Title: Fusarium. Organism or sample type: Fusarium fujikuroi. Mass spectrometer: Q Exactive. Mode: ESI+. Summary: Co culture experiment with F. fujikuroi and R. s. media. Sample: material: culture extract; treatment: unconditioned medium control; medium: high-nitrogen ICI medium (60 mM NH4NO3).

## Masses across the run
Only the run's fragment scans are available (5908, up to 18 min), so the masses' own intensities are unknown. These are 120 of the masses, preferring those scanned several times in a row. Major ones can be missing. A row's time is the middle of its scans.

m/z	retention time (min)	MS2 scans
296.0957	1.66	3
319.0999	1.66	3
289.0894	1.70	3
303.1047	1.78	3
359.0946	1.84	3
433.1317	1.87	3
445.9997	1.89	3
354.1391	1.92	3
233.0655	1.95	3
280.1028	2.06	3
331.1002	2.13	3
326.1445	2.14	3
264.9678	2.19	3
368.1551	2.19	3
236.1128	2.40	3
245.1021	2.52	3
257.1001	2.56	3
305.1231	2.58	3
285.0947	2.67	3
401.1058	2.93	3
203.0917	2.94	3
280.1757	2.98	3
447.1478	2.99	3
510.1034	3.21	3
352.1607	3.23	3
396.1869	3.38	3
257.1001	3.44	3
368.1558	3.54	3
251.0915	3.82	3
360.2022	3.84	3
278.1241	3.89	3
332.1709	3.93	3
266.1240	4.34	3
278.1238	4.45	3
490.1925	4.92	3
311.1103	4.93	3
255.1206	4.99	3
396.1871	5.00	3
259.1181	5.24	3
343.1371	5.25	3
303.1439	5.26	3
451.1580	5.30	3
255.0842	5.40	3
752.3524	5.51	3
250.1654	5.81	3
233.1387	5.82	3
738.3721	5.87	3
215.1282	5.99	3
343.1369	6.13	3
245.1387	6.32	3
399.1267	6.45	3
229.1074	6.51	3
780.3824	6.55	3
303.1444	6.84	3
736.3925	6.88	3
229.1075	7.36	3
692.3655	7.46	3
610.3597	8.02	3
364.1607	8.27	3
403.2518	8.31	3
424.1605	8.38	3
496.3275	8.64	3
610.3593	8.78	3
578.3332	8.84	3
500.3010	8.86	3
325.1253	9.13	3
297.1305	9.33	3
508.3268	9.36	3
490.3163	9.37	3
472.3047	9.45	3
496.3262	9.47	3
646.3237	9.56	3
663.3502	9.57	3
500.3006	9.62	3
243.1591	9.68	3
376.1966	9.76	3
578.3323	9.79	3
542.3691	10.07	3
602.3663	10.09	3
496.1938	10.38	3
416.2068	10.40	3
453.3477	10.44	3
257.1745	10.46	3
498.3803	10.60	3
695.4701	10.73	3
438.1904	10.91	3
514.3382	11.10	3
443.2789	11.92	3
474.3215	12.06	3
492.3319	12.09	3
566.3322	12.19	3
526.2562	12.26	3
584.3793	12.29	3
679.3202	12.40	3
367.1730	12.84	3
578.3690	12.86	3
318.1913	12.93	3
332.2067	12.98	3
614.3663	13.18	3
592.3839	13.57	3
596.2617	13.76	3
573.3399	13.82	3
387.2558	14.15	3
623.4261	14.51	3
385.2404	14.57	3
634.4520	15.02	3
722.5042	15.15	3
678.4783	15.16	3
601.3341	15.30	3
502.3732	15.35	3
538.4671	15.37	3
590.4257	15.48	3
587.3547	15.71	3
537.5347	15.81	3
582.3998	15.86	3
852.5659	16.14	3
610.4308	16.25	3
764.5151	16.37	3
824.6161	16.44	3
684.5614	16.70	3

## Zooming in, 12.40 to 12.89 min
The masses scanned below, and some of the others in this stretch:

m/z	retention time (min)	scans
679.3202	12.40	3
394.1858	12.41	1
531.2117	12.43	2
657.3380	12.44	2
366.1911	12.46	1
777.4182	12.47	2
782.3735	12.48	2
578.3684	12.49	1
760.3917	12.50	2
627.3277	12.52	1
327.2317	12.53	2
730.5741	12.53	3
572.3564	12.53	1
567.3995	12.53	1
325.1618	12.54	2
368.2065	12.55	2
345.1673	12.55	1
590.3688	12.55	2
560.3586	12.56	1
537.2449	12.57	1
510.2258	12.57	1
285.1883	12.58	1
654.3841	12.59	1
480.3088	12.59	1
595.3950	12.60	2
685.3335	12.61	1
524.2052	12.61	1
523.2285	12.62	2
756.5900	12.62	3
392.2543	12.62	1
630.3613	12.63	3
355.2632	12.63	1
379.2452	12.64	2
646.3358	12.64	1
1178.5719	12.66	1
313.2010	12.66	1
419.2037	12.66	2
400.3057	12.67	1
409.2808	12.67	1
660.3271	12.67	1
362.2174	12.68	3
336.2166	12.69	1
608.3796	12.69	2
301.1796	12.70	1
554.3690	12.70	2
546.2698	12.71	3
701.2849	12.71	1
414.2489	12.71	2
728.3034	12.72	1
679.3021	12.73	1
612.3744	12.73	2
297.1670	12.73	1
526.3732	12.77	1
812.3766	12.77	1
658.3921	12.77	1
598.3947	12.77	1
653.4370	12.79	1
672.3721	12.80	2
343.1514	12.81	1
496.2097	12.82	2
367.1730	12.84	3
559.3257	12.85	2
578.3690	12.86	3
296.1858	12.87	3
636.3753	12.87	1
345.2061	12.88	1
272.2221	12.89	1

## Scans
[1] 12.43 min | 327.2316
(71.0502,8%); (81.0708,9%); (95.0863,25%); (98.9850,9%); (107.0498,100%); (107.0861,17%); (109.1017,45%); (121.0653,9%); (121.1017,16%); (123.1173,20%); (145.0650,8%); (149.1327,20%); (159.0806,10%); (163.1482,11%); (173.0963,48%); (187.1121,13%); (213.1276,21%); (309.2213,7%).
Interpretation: The ion is C22H31O2+.

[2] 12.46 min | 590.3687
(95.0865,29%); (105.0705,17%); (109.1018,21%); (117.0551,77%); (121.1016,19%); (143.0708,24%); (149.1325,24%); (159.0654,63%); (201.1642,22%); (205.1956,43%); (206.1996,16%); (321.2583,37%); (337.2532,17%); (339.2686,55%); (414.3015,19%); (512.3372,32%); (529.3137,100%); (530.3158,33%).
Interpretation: Likely formula C33H51NO8 ([M+H]+, ion C33H52NO8+).

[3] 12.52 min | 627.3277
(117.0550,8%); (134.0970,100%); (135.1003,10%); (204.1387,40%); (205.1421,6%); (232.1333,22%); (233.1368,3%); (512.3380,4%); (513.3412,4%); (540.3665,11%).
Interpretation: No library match. No formula scored well. By mass alone: 134.0970 C9H12N+, 117.0550 C5H9O3+.

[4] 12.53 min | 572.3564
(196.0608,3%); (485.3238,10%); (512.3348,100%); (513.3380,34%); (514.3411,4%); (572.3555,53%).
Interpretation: Likely formula C31H51NO7 ([M+Na]+, ion C31H51NNaO7+). This ion alone may not settle the call.

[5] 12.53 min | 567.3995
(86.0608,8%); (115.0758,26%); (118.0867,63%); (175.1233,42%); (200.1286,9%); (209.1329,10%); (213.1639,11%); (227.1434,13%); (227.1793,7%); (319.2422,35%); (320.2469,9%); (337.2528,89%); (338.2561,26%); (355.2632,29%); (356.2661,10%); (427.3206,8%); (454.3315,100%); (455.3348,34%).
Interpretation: Elutes with scan 4, and together they fit one molecule, C31H51NO7, as [M+Na]+ there and [M+NH4]+ here. The ion is then C31H55N2O7+.

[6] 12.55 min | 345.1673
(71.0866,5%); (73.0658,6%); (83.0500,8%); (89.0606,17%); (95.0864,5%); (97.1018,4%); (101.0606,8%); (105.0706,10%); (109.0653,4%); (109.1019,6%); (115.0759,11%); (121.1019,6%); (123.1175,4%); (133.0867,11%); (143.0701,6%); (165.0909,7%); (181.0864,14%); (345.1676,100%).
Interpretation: Tentative composition C18H26NaO5+. This ion alone may not settle the call.

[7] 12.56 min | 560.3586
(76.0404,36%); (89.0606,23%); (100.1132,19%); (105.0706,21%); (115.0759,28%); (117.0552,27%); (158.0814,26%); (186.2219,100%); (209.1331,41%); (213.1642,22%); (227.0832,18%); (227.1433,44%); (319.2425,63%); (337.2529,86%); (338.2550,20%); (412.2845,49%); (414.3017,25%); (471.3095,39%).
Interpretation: Tentative composition C32H50NO7+.

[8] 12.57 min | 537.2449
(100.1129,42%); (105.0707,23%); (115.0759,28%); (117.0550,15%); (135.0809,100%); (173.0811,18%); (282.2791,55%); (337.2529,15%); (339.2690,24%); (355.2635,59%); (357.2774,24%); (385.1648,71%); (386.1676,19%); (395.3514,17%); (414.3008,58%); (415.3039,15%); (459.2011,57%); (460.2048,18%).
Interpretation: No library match. No formula scored well. Neutral losses: C6H6 to 459.2011. By mass alone: 117.0550 C5H9O3+, 115.0759 C6H11O2+, 105.0707 C8H9+, 100.1129 C6H14N+.

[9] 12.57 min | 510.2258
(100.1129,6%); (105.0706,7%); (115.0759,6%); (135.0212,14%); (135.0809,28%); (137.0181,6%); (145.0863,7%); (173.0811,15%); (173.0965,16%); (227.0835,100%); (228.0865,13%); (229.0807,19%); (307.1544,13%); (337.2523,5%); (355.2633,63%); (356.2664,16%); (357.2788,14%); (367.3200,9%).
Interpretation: Tentative composition C26H37ClNO7+.

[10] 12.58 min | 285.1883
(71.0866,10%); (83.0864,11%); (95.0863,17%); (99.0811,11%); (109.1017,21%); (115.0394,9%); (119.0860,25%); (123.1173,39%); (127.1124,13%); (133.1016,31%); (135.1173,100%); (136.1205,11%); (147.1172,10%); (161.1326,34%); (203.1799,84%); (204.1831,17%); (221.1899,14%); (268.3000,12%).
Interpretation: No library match. Formula candidates: C16H29O2S+, score 0.23. By mass alone: 135.1173 C10H15+, 127.1124 C8H15O+, 123.1173 C9H15+, 109.1017 C8H13+, 95.0863 C7H11+.

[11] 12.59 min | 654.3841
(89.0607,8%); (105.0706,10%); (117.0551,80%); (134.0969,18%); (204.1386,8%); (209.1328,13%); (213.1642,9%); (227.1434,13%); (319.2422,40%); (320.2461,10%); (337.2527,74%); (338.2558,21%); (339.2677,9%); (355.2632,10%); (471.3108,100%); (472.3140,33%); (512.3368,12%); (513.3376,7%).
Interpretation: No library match. Formula candidates: C34H56NO11+, score 0.50. Top candidate: [M+NH4]+ of C34H52O11. By mass alone: 134.0969 C9H12N+, 117.0551 C5H9O3+, 105.0706 C8H9+, 89.0607 C4H9O2+.

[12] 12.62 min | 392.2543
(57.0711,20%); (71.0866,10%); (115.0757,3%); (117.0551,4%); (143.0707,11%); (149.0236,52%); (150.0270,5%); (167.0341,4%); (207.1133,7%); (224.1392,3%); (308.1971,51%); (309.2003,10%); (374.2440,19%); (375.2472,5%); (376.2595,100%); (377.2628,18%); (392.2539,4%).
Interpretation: The ion is best explained as C21H34N3O4+.

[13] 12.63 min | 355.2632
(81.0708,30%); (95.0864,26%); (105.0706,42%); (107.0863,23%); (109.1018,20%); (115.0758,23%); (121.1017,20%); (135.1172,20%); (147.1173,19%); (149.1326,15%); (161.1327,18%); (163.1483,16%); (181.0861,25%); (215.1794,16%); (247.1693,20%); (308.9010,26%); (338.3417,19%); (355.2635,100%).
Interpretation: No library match. No formula scored well. By mass alone: 135.1172 C10H15+, 107.0863 C8H11+, 105.0706 C8H9+, 95.0864 C7H11+, 81.0708 C6H9+.

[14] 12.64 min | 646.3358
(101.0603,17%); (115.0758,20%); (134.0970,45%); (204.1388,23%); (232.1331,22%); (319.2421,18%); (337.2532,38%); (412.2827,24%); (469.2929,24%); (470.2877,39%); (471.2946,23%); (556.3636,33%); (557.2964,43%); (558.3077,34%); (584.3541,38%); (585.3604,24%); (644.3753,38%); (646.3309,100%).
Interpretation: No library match. Formula candidates: C38H48NO8+, score 0.13. By mass alone: 134.0970 C9H12N+, 101.0603 C5H9O2+.

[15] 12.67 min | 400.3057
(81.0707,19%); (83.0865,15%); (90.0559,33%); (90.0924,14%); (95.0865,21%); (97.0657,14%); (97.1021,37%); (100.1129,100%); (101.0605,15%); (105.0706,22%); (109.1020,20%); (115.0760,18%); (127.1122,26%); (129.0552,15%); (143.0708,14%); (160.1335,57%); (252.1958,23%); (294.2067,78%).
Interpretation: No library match. Formula candidates: C22H42NO5+, score 0.82. By mass alone: 105.0706 C8H9+, 100.1129 C6H14N+, 97.1021 C7H13+, 95.0865 C7H11+, 90.0559 C3H8NO2+.

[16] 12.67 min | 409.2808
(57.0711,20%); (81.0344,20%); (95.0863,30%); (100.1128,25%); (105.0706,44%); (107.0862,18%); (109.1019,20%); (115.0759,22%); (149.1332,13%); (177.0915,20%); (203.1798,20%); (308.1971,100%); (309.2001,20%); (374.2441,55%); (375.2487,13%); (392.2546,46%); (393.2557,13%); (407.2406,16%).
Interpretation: C21H37N4O4+ fits the precursor's mass; [M+H]+ of C21H36N4O4. Structure not assigned.

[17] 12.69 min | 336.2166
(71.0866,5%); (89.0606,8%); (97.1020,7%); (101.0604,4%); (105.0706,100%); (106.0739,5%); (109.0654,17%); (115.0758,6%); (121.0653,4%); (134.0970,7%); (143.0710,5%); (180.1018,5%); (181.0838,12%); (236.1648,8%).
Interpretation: Tentative composition C19H30NO4+.

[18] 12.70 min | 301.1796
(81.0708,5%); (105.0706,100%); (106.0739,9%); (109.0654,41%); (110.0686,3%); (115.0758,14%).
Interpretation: The ion is C19H25O3+.

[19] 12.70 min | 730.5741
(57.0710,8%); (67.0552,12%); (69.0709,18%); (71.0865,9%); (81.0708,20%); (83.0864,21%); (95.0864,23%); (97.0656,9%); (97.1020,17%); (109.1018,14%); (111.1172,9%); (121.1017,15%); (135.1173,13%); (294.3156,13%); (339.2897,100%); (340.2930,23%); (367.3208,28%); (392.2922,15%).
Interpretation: The ion is C41H81NO7P+.

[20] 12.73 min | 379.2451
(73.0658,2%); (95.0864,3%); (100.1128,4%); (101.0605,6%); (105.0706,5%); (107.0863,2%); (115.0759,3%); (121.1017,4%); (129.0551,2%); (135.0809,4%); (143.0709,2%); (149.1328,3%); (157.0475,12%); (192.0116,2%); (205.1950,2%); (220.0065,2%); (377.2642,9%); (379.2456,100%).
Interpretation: The ion is C20H36NaO5+. This ion alone may not settle the call.

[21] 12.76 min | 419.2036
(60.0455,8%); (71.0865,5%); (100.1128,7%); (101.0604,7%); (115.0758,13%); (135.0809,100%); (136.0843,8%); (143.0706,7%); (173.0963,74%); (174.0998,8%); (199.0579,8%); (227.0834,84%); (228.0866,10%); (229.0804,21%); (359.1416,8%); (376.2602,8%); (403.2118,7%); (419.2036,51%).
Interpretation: Tentative composition C21H32NaO7+.

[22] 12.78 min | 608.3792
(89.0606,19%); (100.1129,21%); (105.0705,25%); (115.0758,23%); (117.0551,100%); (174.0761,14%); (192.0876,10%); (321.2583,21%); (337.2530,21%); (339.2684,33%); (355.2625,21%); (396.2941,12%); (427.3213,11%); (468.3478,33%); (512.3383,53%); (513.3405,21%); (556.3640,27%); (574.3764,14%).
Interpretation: Likely formula C33H53NO9 ([M+H]+, ion C33H54NO9+).

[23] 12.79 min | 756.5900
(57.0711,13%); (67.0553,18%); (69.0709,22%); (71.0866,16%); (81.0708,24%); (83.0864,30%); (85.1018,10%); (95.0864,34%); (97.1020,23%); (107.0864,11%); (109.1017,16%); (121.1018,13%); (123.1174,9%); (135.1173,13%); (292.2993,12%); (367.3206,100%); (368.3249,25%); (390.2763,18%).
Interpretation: Likely formula C43H82NO7P ([M+H]+, ion C43H83NO7P+).

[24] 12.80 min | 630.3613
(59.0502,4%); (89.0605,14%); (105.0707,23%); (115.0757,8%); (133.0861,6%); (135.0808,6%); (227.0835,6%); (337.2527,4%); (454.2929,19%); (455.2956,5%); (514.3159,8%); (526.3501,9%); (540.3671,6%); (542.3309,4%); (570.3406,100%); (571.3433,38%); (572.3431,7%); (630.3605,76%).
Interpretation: Tentative composition C33H53NNaO9+.

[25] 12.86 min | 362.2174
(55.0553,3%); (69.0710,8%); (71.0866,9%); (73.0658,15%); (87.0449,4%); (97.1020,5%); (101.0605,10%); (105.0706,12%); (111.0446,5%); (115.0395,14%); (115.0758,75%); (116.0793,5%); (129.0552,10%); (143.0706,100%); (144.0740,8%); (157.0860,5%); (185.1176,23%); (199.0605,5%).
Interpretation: Likely formula C17H28O7 ([M+NH4]+, ion C17H32NO7+).

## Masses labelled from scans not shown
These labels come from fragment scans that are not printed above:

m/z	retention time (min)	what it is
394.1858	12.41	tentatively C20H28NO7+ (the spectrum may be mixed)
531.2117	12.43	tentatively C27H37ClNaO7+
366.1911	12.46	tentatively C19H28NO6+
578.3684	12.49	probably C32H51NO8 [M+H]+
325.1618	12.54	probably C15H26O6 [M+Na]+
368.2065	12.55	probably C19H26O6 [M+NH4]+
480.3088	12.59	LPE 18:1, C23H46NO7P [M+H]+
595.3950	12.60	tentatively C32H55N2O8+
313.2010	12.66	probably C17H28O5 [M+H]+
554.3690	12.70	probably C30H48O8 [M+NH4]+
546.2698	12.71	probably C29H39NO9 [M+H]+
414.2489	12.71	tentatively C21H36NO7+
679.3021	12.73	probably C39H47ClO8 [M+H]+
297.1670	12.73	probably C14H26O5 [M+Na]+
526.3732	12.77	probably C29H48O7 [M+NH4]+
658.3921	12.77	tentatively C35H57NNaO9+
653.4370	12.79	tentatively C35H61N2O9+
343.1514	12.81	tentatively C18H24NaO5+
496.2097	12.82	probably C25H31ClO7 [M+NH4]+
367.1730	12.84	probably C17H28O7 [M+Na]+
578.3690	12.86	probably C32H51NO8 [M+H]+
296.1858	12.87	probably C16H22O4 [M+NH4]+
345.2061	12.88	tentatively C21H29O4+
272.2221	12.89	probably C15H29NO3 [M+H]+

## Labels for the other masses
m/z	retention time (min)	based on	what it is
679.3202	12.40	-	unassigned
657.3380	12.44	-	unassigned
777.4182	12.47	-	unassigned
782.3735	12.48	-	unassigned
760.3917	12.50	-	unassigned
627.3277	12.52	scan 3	unassigned
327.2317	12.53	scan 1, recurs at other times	C22H31O2+ (perhaps background, or a peak's tail)
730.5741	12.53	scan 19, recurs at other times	C41H81NO7P+ (perhaps background, or a peak's tail)
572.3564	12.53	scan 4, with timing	probably [M+Na]+ of the molecule that gives 567.3995 (C31H51NO7)
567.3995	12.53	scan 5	probably C31H51NO7 [M+NH4]+
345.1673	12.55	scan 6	tentatively C18H26NaO5+
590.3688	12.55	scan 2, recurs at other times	probably C33H51NO8 [M+H]+ (perhaps background, or a peak's tail)
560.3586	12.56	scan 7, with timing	probably [M+H-H2O]+ of the molecule that gives 578.3684 (C32H51NO8)
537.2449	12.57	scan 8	unassigned
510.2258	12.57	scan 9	tentatively C26H37ClNO7+
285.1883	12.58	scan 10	unassigned
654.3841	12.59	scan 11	unassigned
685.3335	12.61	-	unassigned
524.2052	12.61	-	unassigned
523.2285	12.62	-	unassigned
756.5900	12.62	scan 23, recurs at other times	probably C43H82NO7P [M+H]+ (perhaps background, or a peak's tail)
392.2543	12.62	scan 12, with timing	probably [M+H-NH3]+ of the molecule that gives 409.2808 (C21H36N4O4)
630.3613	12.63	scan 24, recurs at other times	tentatively C33H53NNaO9+ (perhaps background, or a peak's tail)
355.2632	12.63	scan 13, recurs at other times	unassigned (perhaps background, or a peak's tail)
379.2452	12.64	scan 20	probably C20H36NaO5+
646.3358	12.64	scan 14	unassigned
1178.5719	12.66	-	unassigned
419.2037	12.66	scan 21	tentatively C21H32NaO7+
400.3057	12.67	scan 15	unassigned
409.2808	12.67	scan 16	probably C21H36N4O4 [M+H]+
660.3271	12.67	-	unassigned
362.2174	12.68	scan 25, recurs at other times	probably C17H28O7 [M+NH4]+ (perhaps background, or a peak's tail)
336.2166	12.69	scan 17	tentatively C19H30NO4+
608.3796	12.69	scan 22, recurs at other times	probably C33H53NO9 [M+H]+ (perhaps background, or a peak's tail)
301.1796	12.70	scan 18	C19H25O3+
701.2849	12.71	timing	probably [M+Na]+ of the molecule that gives 679.3021 (C39H47ClO8)
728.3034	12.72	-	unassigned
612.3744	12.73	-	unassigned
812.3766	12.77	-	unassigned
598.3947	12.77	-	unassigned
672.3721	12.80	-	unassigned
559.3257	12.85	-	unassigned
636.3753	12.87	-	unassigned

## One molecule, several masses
- At 12.49 min, 2 masses probably come from one molecule, C32H51NO8: 578.3684 [M+H]+ and 560.3586 [M+H-H2O]+.
- At 12.53 min, 2 masses probably come from one molecule, C31H51NO7: 567.3995 [M+NH4]+ and 572.3564 [M+Na]+.
- At 12.67 min, 2 masses probably come from one molecule, C21H36N4O4: 409.2808 [M+H]+ and 392.2543 [M+H-NH3]+.
- At 12.73 min, 2 masses probably come from one molecule, C39H47ClO8: 679.3021 [M+H]+ and 701.2849 [M+Na]+.